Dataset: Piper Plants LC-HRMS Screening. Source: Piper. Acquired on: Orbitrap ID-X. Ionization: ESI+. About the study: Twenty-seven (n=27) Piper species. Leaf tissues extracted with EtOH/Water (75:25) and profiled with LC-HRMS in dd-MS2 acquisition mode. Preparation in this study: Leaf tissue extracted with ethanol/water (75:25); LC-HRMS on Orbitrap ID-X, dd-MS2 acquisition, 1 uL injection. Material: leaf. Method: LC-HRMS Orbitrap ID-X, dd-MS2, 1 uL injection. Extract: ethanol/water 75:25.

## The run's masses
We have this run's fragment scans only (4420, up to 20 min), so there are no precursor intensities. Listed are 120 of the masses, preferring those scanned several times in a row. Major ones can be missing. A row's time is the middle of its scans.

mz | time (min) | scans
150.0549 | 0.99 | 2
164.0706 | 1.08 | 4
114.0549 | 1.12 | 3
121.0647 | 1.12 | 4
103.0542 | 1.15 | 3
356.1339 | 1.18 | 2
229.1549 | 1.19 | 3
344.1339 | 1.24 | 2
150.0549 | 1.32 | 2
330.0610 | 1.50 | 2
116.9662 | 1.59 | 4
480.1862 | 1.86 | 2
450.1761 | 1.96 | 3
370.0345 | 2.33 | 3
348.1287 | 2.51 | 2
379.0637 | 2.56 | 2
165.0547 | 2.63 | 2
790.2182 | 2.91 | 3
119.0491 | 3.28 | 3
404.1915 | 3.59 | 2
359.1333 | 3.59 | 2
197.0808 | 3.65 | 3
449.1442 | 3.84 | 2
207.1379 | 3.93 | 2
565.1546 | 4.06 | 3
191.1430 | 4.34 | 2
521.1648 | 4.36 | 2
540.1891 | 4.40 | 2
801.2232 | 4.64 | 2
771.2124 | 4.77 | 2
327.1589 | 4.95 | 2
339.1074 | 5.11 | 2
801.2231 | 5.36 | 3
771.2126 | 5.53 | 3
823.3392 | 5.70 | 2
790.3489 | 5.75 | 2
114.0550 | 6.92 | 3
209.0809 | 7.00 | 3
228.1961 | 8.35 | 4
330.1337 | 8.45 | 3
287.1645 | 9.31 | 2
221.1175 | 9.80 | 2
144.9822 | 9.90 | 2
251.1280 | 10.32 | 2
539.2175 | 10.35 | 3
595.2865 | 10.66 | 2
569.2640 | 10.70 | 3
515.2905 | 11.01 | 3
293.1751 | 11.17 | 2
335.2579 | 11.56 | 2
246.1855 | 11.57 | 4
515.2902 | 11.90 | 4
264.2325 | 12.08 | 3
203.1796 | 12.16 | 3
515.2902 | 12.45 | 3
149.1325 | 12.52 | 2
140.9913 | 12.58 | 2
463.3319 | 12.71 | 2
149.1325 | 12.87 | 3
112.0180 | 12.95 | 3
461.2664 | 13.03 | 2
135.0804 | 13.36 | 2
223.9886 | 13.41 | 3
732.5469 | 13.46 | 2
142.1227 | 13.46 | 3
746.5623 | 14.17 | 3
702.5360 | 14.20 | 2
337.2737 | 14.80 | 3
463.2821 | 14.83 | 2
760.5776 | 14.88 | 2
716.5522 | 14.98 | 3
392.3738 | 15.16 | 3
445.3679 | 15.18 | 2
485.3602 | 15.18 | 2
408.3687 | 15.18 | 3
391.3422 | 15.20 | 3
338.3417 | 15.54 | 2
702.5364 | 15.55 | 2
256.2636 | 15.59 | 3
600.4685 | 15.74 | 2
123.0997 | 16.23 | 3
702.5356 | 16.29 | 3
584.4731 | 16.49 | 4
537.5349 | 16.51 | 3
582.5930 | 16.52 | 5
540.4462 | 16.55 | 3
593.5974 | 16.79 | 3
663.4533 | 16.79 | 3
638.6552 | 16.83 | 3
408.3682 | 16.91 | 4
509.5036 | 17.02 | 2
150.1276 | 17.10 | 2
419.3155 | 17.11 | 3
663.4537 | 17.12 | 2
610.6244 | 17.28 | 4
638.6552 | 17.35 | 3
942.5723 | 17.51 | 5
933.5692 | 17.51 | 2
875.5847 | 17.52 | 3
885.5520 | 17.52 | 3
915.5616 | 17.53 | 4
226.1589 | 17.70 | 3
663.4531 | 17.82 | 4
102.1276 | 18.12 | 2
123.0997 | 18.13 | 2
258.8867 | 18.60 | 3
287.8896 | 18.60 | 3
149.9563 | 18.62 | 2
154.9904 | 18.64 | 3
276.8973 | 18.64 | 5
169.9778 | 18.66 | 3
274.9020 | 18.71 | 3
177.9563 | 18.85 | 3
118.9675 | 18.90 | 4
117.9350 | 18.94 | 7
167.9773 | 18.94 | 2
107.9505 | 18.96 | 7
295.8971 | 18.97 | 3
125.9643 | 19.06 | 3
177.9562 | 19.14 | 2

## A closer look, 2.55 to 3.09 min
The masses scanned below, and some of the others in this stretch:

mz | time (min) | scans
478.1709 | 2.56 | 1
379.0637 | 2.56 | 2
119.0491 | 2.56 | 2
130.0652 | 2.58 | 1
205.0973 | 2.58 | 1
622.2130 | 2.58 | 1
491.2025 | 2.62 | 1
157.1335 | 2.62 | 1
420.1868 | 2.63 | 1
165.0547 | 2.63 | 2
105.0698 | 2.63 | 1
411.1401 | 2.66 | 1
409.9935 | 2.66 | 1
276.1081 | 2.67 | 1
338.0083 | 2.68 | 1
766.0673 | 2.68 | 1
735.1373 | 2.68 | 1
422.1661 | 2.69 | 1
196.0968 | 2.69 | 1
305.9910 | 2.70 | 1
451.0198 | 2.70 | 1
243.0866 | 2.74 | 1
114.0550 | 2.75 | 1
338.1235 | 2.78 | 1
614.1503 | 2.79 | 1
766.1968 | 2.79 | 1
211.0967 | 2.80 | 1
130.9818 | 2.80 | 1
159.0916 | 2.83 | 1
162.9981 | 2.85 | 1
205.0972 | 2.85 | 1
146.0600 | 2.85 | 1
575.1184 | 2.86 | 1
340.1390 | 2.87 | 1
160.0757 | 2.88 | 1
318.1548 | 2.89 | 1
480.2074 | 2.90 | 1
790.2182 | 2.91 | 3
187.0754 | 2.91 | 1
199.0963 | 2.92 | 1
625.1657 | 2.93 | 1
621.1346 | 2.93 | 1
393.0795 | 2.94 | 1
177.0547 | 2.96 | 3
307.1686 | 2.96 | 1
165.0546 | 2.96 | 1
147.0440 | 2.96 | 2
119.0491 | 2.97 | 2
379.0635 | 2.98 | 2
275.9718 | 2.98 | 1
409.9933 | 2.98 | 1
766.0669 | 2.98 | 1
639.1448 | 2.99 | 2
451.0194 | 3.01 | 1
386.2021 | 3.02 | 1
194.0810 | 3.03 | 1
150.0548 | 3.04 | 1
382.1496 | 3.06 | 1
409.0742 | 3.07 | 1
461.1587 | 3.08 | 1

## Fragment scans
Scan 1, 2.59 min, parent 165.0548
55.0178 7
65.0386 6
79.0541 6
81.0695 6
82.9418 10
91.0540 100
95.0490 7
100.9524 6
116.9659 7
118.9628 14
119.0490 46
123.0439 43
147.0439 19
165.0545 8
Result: Ion formula C9H9O3+; adduct and structure open. Class: Cinnamic acids and derivatives.
Peaks: 165.0545 = C9H9O3+ (precursor) | 147.0439 = C9H7O2+ | 123.0439 = C7H7O2+ | 119.0490 = C8H7O+ | 95.0490 = C6H7O+ | 91.0540 = C7H7+ | 81.0695 = C6H9+ | 79.0541 = C6H7+ | 65.0386 = C5H5+ | 55.0178 = C3H3O+

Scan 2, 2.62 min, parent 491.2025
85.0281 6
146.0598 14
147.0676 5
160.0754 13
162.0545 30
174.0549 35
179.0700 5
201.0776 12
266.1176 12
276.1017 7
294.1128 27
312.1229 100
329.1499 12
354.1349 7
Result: Neutral losses: C6H10O5 to 329.1499. By mass alone: 85.0281 C4H5O2+. Formula candidates: C24H31N2O9+ 0.50. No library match.

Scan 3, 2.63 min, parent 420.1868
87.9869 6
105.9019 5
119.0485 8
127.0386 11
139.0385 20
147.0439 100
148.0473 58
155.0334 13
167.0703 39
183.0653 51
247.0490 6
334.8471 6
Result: By mass alone: 167.0703 C9H11O3+, 139.0385 C7H7O3+, 127.0386 C6H7O3+. Formula: undetermined. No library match.

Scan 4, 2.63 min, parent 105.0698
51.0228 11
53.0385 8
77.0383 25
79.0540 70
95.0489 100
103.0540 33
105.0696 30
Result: Ion formula C8H9+; adduct and structure open.

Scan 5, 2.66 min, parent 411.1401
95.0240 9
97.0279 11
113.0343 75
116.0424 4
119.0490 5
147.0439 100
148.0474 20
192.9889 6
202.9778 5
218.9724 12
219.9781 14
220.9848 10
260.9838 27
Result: By mass alone: 113.0343 C4H5N2O2+, 95.0240 C4H3N2O+. Formula: undetermined. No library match.

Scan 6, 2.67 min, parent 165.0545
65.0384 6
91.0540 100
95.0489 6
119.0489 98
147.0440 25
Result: Ion formula C9H9O3+; adduct and structure open. Class: Cinnamic acids and derivatives.
Peaks: 147.0440 = C9H7O2+ | 119.0489 = C8H7O+ | 95.0489 = C6H7O+ | 91.0540 = C7H7+ | 65.0384 = C5H5+

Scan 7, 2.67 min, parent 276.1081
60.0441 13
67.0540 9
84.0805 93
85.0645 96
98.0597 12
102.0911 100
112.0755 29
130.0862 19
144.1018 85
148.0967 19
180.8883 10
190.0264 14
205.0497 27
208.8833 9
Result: Ion formula C11H18NO7+; adduct and structure open. Class: Carboxylic acids and derivatives.
Peaks: 205.0497 = C11H9O4+ | 190.0264 = C10H6O4+• | 148.0967 = C6H14NO3+ | 144.1018 = C7H14NO2+ | 130.0862 = C6H12NO2+ | 112.0755 = C6H10NO+ | 102.0911 = C5H12NO+ | 98.0597 = C5H8NO+ | 85.0645 = C5H9O+ | 84.0805 = C5H10N+ | 67.0540 = C5H7+ | 60.0441 = C2H6NO+

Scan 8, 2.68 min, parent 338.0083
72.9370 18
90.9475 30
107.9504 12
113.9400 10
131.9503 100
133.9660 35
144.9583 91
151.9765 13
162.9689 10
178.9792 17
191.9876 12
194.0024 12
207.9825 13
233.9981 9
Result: Likely inorganic or metal-containing ion.

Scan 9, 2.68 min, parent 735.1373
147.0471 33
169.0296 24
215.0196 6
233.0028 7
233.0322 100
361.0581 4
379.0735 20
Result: Ion formula C30H32NaO20+; adduct and structure open. Another ion of the same compound would help confirm this. Some main peaks are unassigned, so the spectrum may be mixed.

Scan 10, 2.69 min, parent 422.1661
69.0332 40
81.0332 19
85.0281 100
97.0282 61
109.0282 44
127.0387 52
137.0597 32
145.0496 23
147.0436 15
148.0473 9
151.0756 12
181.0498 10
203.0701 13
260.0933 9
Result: Best ion formula, uncertain: C17H28NO11+.
Peaks: 203.0701 = C12H11O3+ | 181.0498 = C9H9O4+ | 151.0756 = C9H11O2+ | 147.0436 = C9H7O2+ | 145.0496 = C6H9O4+ | 137.0597 = C8H9O2+ | 127.0387 = C6H7O3+ | 109.0282 = C6H5O2+ | 97.0282 = C5H5O2+ | 85.0281 = C4H5O2+ | 81.0332 = C5H5O+ | 69.0332 = C4H5O+

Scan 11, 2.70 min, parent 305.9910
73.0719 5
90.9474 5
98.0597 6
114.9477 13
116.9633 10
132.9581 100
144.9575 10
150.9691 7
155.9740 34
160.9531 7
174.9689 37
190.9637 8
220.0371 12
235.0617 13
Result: Likely inorganic or metal-containing ion.

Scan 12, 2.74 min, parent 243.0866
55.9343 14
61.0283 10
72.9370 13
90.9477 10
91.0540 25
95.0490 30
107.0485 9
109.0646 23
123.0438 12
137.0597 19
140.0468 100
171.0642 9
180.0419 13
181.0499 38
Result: Likely formula C11H14O6 ([M+H]+, ion C11H15O6+). Class: Organooxygen compounds.
Candidates for C11H14O6 [M+H]+, with the chance of each: 0.50 2,3-dihydroxy-1-(4-hydroxy-3,5-dimethoxyphenyl)propan-1-one, COc1cc(C(=O)C(O)CO)cc(OC)c1O | 0.06 3,3-dihydroxy-1-(4-hydroxy-3,5-dimethoxyphenyl)propan-1-one, COc1cc(C(=O)CC(O)O)cc(OC)c1O | 0.03 syringylglycerol, COc1cc(C(=O)OCCO)cc(OC)c1O | 0.41 not listed
Peaks: 181.0499 = C9H9O4+ | 180.0419 = C9H8O4+• | 171.0642 = C8H11O4+ | 140.0468 = C7H8O3+• | 137.0597 = C8H9O2+ | 123.0438 = C7H7O2+ | 109.0646 = C7H9O+ | 107.0485 = C7H7O+ | 95.0490 = C6H7O+ | 91.0540 = C7H7+ | 61.0283 = C2H5O2+

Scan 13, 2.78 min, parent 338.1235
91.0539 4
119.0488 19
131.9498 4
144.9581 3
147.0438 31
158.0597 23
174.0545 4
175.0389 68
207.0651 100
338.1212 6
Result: Ion formula C16H20NO7+; adduct and structure open.
Peaks: 338.1212 = C16H20NO7+ (precursor) | 207.0651 = C11H11O4+ | 175.0389 = C10H7O3+ | 158.0597 = C10H8NO+ | 147.0438 = C9H7O2+ | 119.0488 = C8H7O+ | 91.0539 = C7H7+

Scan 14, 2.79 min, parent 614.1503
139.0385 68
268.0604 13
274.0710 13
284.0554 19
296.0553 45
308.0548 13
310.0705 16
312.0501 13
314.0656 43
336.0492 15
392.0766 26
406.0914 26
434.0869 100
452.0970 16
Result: Likely formula C29H27NO14 ([M+H]+, ion C29H28NO14+).
Peaks: 452.0970 = C23H18NO9+ | 434.0869 = C23H16NO8+ | 406.0914 = C22H16NO7+ | 392.0766 = C21H14NO7+ | 336.0492 = C18H10NO6+ | 314.0656 = C16H12NO6+ | 312.0501 = C16H10NO6+ | 310.0705 = C17H12NO5+ | 308.0548 = C17H10NO5+ | 296.0553 = C16H10NO5+ | 284.0554 = C15H10NO5+ | 274.0710 = C14H12NO5+ | 268.0604 = C15H10NO4+ | 139.0385 = C7H7O3+

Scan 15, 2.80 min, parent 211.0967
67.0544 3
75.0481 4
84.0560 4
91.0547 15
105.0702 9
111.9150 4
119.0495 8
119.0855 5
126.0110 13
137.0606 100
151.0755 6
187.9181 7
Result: Ion formula C11H15O4+; adduct and structure open. A better scan would help confirm this.

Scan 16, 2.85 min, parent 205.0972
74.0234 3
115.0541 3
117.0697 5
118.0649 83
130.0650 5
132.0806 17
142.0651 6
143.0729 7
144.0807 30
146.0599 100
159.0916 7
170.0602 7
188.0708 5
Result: Putatively Tryptophan (C11H12N2O2, [M+H]+): C(c1c[nH]c2ccccc12)C(N)C(=O)O. Compound class: Indoles and derivatives.
Peaks: 188.0708 = C11H10NO2+ | 170.0602 = C11H8NO+ | 159.0916 = C10H11N2+ tryptophan immonium | 146.0599 = C9H8NO+ | 144.0807 = C10H10N+ | 142.0651 = C10H8N+ | 132.0806 = C9H10N+ (*Cc1c[nH]c2ccccc12) | 130.0650 = C9H8N+ indolylmethyl (quinolinium) | 118.0649 = C8H8N+ (*c1c[nH]c2ccccc12) | 117.0697 = C9H9+ | 115.0541 = C9H7+ | 74.0234 = C2H4NO2+

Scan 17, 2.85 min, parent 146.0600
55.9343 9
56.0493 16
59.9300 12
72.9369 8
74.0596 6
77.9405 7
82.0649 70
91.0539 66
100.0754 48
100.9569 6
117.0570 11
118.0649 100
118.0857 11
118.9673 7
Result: Ion formula C9H8NO+; adduct and structure open. Possibly formed in the source.
Peaks: 118.0649 = C8H8N+ | 117.0570 = C8H7N+• | 91.0539 = C7H7+

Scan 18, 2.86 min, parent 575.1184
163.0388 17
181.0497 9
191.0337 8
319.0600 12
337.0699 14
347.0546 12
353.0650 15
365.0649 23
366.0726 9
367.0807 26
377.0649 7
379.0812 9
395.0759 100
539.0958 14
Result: Likely formula C30H22O12 ([M+H]+, ion C30H23O12+).
Peaks: 539.0958 = C30H19O10+ | 395.0759 = C21H15O8+ | 379.0812 = C21H15O7+ | 377.0649 = C21H13O7+ | 367.0807 = C20H15O7+ | 365.0649 = C20H13O7+ | 353.0650 = C19H13O7+ | 347.0546 = C20H11O6+ | 337.0699 = C19H13O6+ | 319.0600 = C19H11O5+ | 191.0337 = C10H7O4+ | 181.0497 = C9H9O4+ | 163.0388 = C9H7O3+

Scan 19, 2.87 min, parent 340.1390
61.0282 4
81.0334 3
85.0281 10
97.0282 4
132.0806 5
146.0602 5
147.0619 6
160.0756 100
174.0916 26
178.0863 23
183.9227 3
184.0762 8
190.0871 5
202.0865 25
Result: Likely formula C16H21NO7 ([M+H]+, ion C16H22NO7+).
Candidates for C16H21NO7 [M+H]+, with the chance of each: 0.16 OCC1OC(N2c3ccccc3C3(O)CCOC23)C(O)C(O)C1O | 0.84 not listed
Peaks: 202.0865 = C12H12NO2+ | 184.0762 = C12H10NO+ | 178.0863 = C10H12NO2+ | 174.0916 = C11H12NO+ | 160.0756 = C10H10NO+ | 146.0602 = C9H8NO+ | 132.0806 = C9H10N+ | 85.0281 = C4H5O2+

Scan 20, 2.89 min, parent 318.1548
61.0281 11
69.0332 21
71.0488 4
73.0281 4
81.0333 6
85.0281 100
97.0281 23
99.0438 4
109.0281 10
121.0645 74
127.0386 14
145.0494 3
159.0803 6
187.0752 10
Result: [M+NH4]+ of Salidroside (C14H20O7); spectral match. OCC1OC(OCCc2ccc(O)cc2)C(O)C(O)C1O Could also be 2-[4-(2-hydroxyethyl)phenoxy]-6-(hydroxymethyl)oxane-3,4,5-triol (OCCc1ccc(OC2OC(CO)C(O)C(O)C2O)cc1). (Organic oxygen compounds > Organooxygen compounds).
Peaks: 187.0752 = C12H11O2+ | 159.0803 = C11H11O+ | 145.0494 = C6H9O4+ | 127.0386 = C6H7O3+ | 121.0645 = C8H9O+ | 109.0281 = C6H5O2+ | 99.0438 = C5H7O2+ | 97.0281 = C5H5O2+ | 85.0281 = C4H5O2+ | 81.0333 = C5H5O+ | 73.0281 = C3H5O2+ | 71.0488 = C4H7O+ | 69.0332 = C4H5O+ | 61.0281 = C2H5O2+

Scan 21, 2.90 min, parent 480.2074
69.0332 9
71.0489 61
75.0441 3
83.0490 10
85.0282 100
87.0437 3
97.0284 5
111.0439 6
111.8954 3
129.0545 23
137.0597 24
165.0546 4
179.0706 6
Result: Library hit: Verbasoside; C20H30O12; [M+NH4]+; CC1OC(OC2C(O)C(CO)OC(OCCc3ccc(O)c(O)c3)C2O)C(O)C(O)C1O. Isomers are not excluded. Belongs to Organic oxygen compounds / Organooxygen compounds.
Peaks: 179.0706 = C10H11O3+ | 137.0597 = C8H9O2+ | 129.0545 = C6H9O3+ | 111.0439 = C6H7O2+ | 97.0284 = C5H5O2+ | 85.0282 = C4H5O2+ | 83.0490 = C5H7O+ | 75.0441 = C3H7O2+ | 71.0489 = C4H7O+ | 69.0332 = C4H5O+

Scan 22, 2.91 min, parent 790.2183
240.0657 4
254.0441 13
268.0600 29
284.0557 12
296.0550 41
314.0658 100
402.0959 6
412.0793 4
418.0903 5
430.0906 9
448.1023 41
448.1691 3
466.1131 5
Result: Best ion formula, uncertain: C36H40NO19+.
Peaks: 466.1131 = C24H20NO9+ | 448.1023 = C24H18NO8+ | 430.0906 = C24H16NO7+ | 418.0903 = C23H16NO7+ | 402.0959 = C23H16NO6+ | 314.0658 = C16H12NO6+ | 296.0550 = C16H10NO5+ | 284.0557 = C15H10NO5+ | 268.0600 = C15H10NO4+ | 254.0441 = C14H8NO4+

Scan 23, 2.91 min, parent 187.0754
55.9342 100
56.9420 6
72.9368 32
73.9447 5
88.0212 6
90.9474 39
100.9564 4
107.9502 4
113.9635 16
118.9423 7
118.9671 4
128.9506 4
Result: Likely inorganic or metal-containing ion.

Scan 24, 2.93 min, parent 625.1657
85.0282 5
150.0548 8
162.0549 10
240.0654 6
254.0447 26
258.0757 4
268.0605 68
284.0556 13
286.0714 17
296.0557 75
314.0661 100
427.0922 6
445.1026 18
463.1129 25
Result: Neutral losses: C6H10O5 to 463.1129, C6H12O6 to 445.1026. By mass alone: 85.0282 C4H5O2+. Formula candidates: C30H29N2O13+ 0.24. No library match.

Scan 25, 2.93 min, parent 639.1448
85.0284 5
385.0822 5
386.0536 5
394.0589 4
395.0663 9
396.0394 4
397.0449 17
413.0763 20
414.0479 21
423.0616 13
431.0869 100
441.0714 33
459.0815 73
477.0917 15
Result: Neutral losses: C6H10O5 to 477.0917, C6H12O6 to 459.0815. Formula: undetermined. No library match.

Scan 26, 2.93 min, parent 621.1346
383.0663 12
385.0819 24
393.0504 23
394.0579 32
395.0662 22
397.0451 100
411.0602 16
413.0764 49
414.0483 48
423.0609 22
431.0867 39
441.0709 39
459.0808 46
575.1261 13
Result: Neutral losses: C6H10O5 to 459.0808, C6H12O6 to 441.0709. Formula candidates: C21H35O17P2+ 0.29. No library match.

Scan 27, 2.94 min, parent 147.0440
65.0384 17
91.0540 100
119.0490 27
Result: Ion formula C9H7O2+; adduct and structure open. Possibly formed in the source.
Peaks: 119.0490 = C8H7O+ | 91.0540 = C7H7+ | 65.0384 = C5H5+

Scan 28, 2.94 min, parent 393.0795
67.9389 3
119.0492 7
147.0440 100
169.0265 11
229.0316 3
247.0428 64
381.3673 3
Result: Likely formula C16H18O10 ([M+Na]+, ion C16H18NaO10+).
Peaks: 247.0428 = C7H12NaO8+ | 169.0265 = C9H6NaO2+ | 147.0440 = C9H7O2+ | 119.0492 = C8H7O+

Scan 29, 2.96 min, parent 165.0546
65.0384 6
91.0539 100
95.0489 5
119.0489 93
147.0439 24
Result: Ion formula C9H9O3+; adduct and structure open. Class: Cinnamic acids and derivatives.
Peaks: 147.0439 = C9H7O2+ | 119.0489 = C8H7O+ | 95.0489 = C6H7O+ | 91.0539 = C7H7+ | 65.0384 = C5H5+

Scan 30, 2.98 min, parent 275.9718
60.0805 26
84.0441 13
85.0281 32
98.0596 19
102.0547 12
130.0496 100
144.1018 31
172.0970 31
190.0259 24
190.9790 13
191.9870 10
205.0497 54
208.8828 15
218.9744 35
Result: By mass alone: 60.0805 C3H10N+. Formula: undetermined. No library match.

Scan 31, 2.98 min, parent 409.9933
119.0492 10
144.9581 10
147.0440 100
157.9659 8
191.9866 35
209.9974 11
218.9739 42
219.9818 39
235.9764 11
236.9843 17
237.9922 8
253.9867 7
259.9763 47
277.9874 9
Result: Likely inorganic or metal-containing ion.

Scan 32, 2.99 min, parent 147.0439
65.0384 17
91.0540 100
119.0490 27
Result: Ion formula C9H7O2+; adduct and structure open.
Peaks: 119.0490 = C8H7O+ | 91.0540 = C7H7+ | 65.0384 = C5H5+

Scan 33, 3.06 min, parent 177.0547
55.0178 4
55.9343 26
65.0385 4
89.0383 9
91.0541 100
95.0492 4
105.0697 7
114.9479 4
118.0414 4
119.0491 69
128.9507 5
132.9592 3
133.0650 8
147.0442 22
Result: Ion formula C10H9O3+; adduct and structure open. Possibly formed in the source.
Peaks: 147.0442 = C9H7O2+ | 133.0650 = C9H9O+ | 119.0491 = C8H7O+ | 105.0697 = C8H9+ | 95.0492 = C6H7O+ | 91.0541 = C7H7+ | 89.0383 = C7H5+ | 65.0385 = C5H5+ | 55.0178 = C3H3O+

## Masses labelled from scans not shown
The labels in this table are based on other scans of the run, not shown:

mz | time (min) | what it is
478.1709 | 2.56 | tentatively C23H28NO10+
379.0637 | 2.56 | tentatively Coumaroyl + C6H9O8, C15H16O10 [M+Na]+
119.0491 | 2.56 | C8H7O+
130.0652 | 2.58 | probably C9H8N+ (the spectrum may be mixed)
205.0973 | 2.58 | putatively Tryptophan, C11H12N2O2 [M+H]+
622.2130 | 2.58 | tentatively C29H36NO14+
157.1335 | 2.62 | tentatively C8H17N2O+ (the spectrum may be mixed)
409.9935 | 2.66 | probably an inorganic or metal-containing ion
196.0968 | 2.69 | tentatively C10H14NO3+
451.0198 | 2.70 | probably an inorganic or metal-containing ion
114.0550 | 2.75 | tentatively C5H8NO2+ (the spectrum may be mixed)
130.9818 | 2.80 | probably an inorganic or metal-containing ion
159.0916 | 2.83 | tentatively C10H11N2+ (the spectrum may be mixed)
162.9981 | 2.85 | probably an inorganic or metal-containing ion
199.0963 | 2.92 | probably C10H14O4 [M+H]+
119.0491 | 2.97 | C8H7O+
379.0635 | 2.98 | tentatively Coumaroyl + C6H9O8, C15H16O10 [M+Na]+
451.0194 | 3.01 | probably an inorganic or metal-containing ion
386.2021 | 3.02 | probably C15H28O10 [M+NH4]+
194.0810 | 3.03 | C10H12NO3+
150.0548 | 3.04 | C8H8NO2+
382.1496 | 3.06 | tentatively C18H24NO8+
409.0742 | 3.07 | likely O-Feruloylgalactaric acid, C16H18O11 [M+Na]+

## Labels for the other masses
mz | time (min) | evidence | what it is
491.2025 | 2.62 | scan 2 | not assigned
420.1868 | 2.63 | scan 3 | not assigned
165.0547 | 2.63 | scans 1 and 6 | C9H9O3+
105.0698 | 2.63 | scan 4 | probably C8H9+
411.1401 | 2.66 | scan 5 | not assigned
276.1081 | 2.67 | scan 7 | C11H18NO7+
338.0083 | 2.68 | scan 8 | probably an inorganic or metal-containing ion
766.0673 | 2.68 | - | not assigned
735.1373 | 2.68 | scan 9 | probably C30H32NaO20+ (the spectrum may be mixed)
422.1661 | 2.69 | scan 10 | tentatively C17H28NO11+
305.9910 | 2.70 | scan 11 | probably an inorganic or metal-containing ion
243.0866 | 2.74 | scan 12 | probably C11H14O6 [M+H]+
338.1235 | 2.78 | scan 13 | C16H20NO7+
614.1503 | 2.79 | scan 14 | probably C29H27NO14 [M+H]+
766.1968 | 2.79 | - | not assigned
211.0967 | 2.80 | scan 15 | probably C11H15O4+
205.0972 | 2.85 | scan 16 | putatively Tryptophan, C11H12N2O2 [M+H]+
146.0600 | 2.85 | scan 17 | C9H8NO+
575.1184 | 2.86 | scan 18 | probably C30H22O12 [M+H]+
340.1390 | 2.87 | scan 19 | probably C16H21NO7 [M+H]+
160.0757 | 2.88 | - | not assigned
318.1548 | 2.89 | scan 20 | putatively Salidroside or an isomer, C14H20O7 [M+NH4]+
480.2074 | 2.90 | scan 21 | putatively Verbasoside or an isomer, C20H30O12 [M+NH4]+
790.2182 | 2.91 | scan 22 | tentatively C36H40NO19+
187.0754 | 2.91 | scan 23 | probably an inorganic or metal-containing ion
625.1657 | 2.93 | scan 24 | not assigned
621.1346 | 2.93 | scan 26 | not assigned
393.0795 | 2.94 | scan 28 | probably C16H18O10 [M+Na]+
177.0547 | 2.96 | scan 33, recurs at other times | C10H9O3+ (perhaps background, or a peak's tail)
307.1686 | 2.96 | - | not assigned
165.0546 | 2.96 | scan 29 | C9H9O3+
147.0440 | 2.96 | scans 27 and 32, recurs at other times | C9H7O2+ (perhaps background, or a peak's tail)
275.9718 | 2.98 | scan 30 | not assigned
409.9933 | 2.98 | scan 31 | probably an inorganic or metal-containing ion
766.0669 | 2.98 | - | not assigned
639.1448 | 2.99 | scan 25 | not assigned
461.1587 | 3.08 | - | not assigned